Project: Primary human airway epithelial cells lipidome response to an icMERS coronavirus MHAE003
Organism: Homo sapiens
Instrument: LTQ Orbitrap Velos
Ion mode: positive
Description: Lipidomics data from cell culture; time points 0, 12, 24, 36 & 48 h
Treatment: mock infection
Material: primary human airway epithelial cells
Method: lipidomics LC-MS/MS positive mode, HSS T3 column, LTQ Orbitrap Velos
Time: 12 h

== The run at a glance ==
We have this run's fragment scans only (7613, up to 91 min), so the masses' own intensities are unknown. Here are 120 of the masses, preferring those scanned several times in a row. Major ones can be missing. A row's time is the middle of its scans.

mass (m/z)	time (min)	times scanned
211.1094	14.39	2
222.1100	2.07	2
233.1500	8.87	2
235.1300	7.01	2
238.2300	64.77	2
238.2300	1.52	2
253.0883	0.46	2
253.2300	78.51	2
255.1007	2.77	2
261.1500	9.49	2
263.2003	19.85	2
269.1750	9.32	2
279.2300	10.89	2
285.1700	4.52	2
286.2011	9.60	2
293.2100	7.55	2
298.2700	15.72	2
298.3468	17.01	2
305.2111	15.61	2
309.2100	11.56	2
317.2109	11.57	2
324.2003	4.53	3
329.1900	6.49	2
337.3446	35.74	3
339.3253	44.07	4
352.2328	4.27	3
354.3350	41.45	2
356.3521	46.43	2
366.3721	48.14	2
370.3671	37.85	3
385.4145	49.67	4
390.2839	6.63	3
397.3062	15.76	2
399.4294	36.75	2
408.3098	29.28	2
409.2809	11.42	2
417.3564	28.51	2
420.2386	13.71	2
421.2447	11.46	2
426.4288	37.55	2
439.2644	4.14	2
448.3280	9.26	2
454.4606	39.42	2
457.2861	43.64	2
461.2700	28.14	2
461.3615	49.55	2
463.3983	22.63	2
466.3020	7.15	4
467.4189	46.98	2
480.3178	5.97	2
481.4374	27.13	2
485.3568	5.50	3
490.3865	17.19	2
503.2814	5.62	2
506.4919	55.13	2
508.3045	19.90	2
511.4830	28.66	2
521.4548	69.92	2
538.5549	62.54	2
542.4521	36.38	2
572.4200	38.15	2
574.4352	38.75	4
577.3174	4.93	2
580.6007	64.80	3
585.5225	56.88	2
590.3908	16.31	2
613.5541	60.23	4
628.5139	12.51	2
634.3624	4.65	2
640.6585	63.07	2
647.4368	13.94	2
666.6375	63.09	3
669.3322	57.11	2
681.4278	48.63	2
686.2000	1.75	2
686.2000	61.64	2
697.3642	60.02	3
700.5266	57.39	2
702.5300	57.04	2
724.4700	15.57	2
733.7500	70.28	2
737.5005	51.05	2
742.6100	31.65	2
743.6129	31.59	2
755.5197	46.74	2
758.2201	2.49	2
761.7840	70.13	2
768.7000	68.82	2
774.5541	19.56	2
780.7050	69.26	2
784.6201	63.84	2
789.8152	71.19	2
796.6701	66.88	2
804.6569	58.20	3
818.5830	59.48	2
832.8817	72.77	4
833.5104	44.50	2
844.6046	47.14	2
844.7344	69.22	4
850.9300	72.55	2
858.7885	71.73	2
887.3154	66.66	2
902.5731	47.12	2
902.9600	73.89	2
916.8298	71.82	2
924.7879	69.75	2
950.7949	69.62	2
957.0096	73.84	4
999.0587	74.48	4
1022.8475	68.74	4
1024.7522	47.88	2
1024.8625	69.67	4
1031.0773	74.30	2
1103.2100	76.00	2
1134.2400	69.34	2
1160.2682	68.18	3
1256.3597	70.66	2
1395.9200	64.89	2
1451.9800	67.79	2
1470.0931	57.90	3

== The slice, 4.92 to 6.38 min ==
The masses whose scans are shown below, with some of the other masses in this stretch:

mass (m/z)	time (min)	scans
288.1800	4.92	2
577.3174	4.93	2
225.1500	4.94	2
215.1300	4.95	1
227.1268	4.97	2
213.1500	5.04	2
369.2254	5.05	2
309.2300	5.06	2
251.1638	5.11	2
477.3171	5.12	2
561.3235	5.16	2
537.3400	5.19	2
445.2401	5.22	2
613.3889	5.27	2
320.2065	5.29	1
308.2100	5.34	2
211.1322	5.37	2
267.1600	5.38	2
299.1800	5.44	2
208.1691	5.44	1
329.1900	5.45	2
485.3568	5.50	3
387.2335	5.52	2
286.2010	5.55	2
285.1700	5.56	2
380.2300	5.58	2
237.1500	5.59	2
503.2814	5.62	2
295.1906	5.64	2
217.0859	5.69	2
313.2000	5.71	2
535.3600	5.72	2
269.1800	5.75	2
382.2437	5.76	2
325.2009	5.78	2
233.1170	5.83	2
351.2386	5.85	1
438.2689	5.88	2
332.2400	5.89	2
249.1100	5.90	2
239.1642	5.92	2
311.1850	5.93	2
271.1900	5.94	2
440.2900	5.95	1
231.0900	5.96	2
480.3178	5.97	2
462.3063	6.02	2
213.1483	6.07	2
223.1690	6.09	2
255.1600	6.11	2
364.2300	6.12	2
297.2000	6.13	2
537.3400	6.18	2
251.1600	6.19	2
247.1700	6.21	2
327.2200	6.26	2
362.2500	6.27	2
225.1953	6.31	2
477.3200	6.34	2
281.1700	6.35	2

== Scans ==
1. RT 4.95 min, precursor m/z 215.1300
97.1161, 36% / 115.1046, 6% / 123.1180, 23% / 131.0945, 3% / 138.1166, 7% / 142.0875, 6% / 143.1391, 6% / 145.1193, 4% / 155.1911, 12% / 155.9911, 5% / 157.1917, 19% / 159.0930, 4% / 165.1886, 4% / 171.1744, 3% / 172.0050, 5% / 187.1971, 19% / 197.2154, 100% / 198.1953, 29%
Fragments with one fitting formula: 123.1180 C9H15+.

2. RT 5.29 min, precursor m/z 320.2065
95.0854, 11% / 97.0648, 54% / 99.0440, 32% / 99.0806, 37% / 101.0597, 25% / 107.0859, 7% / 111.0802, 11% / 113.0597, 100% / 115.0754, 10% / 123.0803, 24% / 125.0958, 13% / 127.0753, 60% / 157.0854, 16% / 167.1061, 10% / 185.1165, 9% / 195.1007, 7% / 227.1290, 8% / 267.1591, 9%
Likely formula C15H26O6 ([M+NH4]+, ion C15H30NO6+).
Possible structures for C15H26O6 [M+NH4]+ (probability):
CC1(C)OCC(C2OC(C)(C)OC2C2COC(C)(C)O2)O1: 12%
not listed: 88%
Fragment ions:
95.0854 C7H11+
97.0648 C6H9O+
99.0440 C5H7O2+
99.0806 C6H11O+
101.0597 C5H9O2+
107.0859 C8H11+
111.0802 C7H11O+
113.0597 C6H9O2+
115.0754 C6H11O2+
123.0803 C8H11O+
125.0958 C8H13O+
127.0753 C7H11O2+
157.0854 C8H13O3+
167.1061 C10H15O2+
185.1165 C10H17O3+
227.1290 C12H19O4+
267.1591 C15H23O4+ (loss of 2 H2O + NH3)

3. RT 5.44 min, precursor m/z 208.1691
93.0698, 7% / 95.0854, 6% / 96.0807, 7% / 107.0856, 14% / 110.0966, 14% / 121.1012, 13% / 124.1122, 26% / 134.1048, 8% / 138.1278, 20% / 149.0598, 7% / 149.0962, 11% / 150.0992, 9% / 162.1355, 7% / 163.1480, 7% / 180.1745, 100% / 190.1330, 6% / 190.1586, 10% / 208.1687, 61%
Ion formula C13H22NO+; adduct and structure open.
Fragment ions:
93.0698 C7H9+
95.0854 C7H11+
96.0807 C6H10N+
107.0856 C8H11+
110.0966 C7H12N+ (loss of C6H10O)
121.1012 C9H13+ (loss of C4H9NO)
124.1122 C8H14N+ (loss of C5H8O)
138.1278 C9H16N+ (loss of C4H6O)
149.0962 C10H13O+ (loss of C3H9N)
163.1480 C12H19+ (loss of CH3NO)
180.1745 C12H22N+ (loss of CO)
190.1586 C13H20N+ (loss of H2O)
208.1687 precursor

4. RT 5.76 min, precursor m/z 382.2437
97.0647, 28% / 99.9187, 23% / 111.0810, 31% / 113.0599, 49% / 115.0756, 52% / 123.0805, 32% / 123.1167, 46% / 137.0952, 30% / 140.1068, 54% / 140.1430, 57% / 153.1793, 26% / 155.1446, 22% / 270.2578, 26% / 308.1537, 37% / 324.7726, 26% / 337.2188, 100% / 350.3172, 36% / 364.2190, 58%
Fragments with one fitting formula: 140.1430 C9H18N+, 123.1167 C9H15+.

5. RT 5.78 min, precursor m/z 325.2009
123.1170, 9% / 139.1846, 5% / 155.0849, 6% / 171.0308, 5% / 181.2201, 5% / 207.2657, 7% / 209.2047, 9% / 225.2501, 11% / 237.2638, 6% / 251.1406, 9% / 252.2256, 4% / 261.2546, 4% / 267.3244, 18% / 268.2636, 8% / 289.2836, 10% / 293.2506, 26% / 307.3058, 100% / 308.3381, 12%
Ion formula C18H29O5+; adduct and structure open. This scan alone may not settle the call. Much of the strong signal is not assigned to this ion.

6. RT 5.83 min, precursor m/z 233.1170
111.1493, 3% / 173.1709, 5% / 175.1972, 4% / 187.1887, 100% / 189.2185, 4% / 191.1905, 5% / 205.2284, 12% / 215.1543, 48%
Ion formula C14H17O3+; adduct and structure open. This scan alone may not settle the call. Much of the strong signal is not assigned to this ion.

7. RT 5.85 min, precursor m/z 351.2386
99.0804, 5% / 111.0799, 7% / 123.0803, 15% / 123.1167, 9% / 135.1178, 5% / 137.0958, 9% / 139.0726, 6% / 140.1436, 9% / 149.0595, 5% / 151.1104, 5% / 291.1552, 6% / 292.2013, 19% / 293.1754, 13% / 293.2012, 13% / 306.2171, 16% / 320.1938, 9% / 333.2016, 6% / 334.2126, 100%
Formula C18H30N4O3 ([M+H]+), rings plus double bonds: 6. No structure assigned.
Fragment ions:
99.0804 C6H11O+
111.0799 C7H11O+
123.0803 C8H11O+
123.1167 C9H15+
135.1178 C10H15+
137.0958 C9H13O+
140.1436 C9H18N+
149.0595 C9H9O2+
292.2013 C16H26N3O2+ (loss of C2H5NO)
293.1754 C15H23N3O3+•
306.2171 C17H28N3O2+ (loss of CH3NO)
334.2126 C18H28N3O3+ (loss of NH3)

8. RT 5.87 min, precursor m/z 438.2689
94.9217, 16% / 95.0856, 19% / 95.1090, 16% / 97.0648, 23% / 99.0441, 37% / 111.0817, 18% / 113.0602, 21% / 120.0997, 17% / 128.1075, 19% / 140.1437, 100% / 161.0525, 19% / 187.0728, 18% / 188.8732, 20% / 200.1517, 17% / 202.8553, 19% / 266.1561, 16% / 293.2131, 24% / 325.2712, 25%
Fragments with one fitting formula: 140.1437 C9H18N+, 95.0856 C7H11+.

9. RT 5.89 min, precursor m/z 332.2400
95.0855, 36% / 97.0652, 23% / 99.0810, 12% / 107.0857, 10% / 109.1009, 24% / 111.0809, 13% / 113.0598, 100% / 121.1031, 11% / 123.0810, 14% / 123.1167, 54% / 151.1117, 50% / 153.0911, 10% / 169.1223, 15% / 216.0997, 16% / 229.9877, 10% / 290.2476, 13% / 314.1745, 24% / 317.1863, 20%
Fragments with one fitting formula: 123.1167 C9H15+, 109.1009 C8H13+, 107.0857 C8H11+, 99.0810 C6H11O+, 95.0855 C7H11+. Candidate ion formulas, none certain: C17H34NO5+ 0.17.

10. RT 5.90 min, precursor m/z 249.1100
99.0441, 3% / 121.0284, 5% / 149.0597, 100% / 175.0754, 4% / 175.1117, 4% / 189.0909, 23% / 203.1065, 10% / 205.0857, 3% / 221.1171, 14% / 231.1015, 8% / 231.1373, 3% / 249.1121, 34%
Ion formula C14H17O4+; adduct and structure open.
Fragment ions:
121.0284 C7H5O2+
149.0597 C9H9O2+
175.0754 C11H11O2+ (loss of C3H6O2)
175.1117 C12H15O+ (loss of C2H2O3)
189.0909 C12H13O2+ (loss of C2H4O2)
203.1065 C13H15O2+ (loss of CH2O2)
221.1171 C13H17O3+ (loss of CO)
231.1015 C14H15O3+ (loss of H2O)
249.1121 precursor

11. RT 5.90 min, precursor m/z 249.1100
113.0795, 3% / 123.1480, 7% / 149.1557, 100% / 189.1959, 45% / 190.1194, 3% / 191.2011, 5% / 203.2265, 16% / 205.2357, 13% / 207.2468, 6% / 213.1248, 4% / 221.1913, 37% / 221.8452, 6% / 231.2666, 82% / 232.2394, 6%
Ion formula C14H17O4+; adduct and structure open. This scan alone may not settle the call. Much of the strong signal is not assigned to this ion.

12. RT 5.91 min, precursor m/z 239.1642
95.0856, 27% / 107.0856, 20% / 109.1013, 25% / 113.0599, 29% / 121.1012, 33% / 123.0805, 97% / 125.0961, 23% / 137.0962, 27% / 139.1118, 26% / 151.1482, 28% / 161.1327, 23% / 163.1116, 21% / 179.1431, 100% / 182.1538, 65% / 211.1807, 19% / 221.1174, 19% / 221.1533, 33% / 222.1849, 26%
Likely formula C14H22O3 ([M+H]+, ion C14H23O3+).
Fragment ions:
95.0856 C7H11+
107.0856 C8H11+
109.1013 C8H13+
113.0599 C6H9O2+
121.1012 C9H13+
123.0805 C8H11O+
125.0961 C8H13O+
137.0962 C9H13O+
139.1118 C9H15O+
151.1482 C11H19+ (loss of C3H4O3)
161.1327 C12H17+ (loss of C2H6O3)
163.1116 C11H15O+ (loss of C3H8O2)
179.1431 C12H19O+ (loss of C2H4O2)
221.1533 C14H21O2+ (loss of H2O)

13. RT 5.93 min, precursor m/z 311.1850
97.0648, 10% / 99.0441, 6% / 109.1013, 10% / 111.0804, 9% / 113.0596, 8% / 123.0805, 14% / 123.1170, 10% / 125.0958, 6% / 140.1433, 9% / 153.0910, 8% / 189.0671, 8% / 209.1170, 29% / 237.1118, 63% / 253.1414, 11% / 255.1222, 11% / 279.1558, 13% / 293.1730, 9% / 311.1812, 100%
Losses from the precursor: C4H8 to 255.1222. Fragments with one fitting formula: 140.1433 C9H18N+, 123.1170 C9H15+, 109.1013 C8H13+. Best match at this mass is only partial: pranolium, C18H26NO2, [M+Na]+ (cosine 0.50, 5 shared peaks).

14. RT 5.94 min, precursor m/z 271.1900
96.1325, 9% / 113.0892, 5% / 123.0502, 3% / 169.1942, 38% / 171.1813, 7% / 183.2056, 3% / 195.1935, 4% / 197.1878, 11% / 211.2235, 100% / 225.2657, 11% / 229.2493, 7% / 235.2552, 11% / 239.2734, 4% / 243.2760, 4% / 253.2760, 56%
Best ion formula, uncertain: C15H27O4+. This scan alone may not settle the call. Much of the strong signal is not assigned to this ion.

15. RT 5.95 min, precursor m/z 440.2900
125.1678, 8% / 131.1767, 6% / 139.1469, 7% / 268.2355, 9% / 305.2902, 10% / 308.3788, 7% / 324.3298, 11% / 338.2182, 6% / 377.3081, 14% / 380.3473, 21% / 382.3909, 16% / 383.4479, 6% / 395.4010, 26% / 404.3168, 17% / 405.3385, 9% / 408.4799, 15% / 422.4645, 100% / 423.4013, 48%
Losses from the precursor: HCl to 404.3168. Fragments with one fitting formula: 139.1469 C10H19+.

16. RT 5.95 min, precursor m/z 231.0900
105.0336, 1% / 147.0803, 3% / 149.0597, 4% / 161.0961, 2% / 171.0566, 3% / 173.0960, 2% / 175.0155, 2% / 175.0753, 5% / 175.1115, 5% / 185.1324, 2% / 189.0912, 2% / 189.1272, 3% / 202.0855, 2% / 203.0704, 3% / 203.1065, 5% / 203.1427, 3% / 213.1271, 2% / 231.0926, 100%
No annotation.

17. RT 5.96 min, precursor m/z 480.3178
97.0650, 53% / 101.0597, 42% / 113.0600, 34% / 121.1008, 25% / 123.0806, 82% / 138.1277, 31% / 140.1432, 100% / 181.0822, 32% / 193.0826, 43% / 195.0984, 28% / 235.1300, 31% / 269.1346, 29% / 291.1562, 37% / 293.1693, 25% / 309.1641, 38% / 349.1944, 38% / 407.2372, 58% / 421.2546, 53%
Fragments with one fitting formula: 140.1432 C9H18N+, 138.1277 C9H16N+, 121.1008 C9H13+.

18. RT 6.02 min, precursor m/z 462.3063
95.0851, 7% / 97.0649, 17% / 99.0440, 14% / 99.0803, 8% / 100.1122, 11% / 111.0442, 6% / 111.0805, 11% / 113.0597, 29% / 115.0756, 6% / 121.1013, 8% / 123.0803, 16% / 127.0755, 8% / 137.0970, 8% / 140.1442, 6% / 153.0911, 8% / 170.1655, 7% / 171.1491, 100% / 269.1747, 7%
Fragments with one fitting formula: 140.1442 C9H18N+, 137.0970 C9H13O+, 121.1013 C9H13+, 100.1122 C6H14N+, 95.0851 C7H11+.

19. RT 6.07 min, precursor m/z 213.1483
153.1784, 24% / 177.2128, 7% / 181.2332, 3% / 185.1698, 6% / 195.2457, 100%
Ion formula C12H21O3+; adduct and structure open. This scan alone may not settle the call. Much of the strong signal is not assigned to this ion.

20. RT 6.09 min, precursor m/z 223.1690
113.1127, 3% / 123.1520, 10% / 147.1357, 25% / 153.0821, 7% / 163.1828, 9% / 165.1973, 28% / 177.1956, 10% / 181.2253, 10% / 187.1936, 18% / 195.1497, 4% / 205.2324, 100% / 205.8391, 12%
Ion formula C14H23O2+; adduct and structure open. This scan alone may not settle the call. Much of the strong signal is not assigned to this ion.

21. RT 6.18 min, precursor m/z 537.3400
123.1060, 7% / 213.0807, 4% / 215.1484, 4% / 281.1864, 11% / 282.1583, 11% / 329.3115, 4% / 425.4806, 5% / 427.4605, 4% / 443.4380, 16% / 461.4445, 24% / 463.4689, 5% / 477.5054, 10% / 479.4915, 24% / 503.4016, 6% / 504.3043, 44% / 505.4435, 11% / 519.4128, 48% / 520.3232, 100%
Reads as siloxane background ion. This scan alone may not settle the call.

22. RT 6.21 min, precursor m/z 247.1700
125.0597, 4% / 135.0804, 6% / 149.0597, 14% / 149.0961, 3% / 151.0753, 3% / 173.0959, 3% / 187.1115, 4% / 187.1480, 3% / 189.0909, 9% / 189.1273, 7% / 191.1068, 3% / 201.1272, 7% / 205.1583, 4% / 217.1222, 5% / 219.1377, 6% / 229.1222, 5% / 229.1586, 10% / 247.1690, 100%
Likely formula C16H22O2 ([M+H]+, ion C16H23O2+).
Fragment ions:
125.0597 C7H9O2+
135.0804 C9H11O+
149.0597 C9H9O2+ (loss of C7H14)
149.0961 C10H13O+ (loss of C6H10O)
151.0753 C9H11O2+ (loss of C7H12)
173.0959 C12H13O+ (loss of C4H10O)
187.1115 C13H15O+ (loss of C3H8O)
187.1480 C14H19+ (loss of C2H4O2)
189.0909 C12H13O2+ (loss of C4H10)
189.1273 C13H17O+ (loss of C3H6O)
191.1068 C12H15O2+ (loss of C4H8)
201.1272 C14H17O+ (loss of C2H6O)
205.1583 C14H21O+ (loss of C2H2O)
217.1222 C14H17O2+ (loss of C2H6)
219.1377 C14H19O2+ (loss of C2H4)
229.1586 C16H21O+ (loss of H2O)
247.1690 precursor

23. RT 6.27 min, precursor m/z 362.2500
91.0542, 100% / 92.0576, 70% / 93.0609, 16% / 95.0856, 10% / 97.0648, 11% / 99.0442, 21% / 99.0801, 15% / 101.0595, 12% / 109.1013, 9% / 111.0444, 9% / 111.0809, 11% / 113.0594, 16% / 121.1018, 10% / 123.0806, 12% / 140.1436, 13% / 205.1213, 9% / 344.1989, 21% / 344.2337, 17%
Fragments with one fitting formula: 140.1436 C9H18N+, 121.1018 C9H13+, 109.1013 C8H13+, 95.0856 C7H11+, 91.0542 C7H7+.

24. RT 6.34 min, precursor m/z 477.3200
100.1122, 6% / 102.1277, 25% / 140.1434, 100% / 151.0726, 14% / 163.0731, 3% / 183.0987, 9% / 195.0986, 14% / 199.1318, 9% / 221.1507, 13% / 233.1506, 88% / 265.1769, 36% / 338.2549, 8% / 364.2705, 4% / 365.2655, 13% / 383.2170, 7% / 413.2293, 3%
Fragments with one fitting formula: 140.1434 C9H18N+, 102.1277 C6H16N+, 100.1122 C6H14N+.

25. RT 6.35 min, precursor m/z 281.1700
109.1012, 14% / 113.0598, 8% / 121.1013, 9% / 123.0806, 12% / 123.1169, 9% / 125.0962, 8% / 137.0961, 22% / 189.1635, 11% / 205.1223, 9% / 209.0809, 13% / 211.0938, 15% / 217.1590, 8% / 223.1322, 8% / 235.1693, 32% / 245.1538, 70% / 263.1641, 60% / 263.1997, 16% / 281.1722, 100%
Fragments with one fitting formula: 123.1169 C9H15+, 121.1013 C9H13+, 109.1012 C8H13+.

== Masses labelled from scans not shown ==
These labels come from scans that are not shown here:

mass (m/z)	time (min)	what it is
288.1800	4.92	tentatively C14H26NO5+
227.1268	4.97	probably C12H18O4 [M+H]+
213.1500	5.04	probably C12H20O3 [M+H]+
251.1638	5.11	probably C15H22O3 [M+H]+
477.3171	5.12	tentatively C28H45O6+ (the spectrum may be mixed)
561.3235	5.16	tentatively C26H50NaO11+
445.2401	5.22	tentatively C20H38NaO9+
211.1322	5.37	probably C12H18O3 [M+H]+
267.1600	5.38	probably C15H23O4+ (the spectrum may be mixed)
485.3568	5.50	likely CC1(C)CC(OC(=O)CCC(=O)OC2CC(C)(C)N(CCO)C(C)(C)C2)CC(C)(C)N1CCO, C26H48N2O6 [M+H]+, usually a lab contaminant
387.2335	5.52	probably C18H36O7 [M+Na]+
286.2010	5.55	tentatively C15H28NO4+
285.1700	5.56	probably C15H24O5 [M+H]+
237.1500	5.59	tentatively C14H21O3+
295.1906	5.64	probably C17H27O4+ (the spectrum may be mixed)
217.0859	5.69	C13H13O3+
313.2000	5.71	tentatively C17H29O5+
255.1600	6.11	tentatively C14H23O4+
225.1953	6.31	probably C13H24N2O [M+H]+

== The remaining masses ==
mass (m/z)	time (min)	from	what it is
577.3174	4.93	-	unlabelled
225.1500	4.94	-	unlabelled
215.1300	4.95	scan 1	unlabelled
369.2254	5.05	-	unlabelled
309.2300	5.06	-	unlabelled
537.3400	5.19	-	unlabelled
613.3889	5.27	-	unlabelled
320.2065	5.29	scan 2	probably C15H26O6 [M+NH4]+
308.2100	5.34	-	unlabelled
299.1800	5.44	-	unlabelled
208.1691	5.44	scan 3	C13H22NO+
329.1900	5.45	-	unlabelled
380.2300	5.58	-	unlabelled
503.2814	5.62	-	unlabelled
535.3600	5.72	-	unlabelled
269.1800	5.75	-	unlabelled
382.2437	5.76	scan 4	unlabelled
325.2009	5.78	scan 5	probably C18H29O5+ (the spectrum may be mixed)
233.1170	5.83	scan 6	probably C14H17O3+ (the spectrum may be mixed)
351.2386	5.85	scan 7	probably C18H30N4O3 [M+H]+
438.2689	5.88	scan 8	unlabelled
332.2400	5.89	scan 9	unlabelled
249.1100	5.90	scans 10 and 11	C14H17O4+
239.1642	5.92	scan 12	probably C14H22O3 [M+H]+
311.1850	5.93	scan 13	unlabelled
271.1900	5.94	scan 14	tentatively C15H27O4+ (the spectrum may be mixed)
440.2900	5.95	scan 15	unlabelled
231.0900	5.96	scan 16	unlabelled
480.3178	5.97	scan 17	unlabelled
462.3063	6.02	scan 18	unlabelled
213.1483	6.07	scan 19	probably C12H21O3+ (the spectrum may be mixed)
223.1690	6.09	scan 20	probably C14H23O2+ (the spectrum may be mixed)
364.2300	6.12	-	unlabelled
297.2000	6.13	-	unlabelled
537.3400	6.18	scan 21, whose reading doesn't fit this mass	unlabelled
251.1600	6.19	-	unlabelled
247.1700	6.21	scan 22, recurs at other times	probably C16H22O2 [M+H]+ (perhaps background, or a peak's tail)
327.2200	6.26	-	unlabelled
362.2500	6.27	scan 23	unlabelled
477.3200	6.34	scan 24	unlabelled
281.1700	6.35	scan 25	unlabelled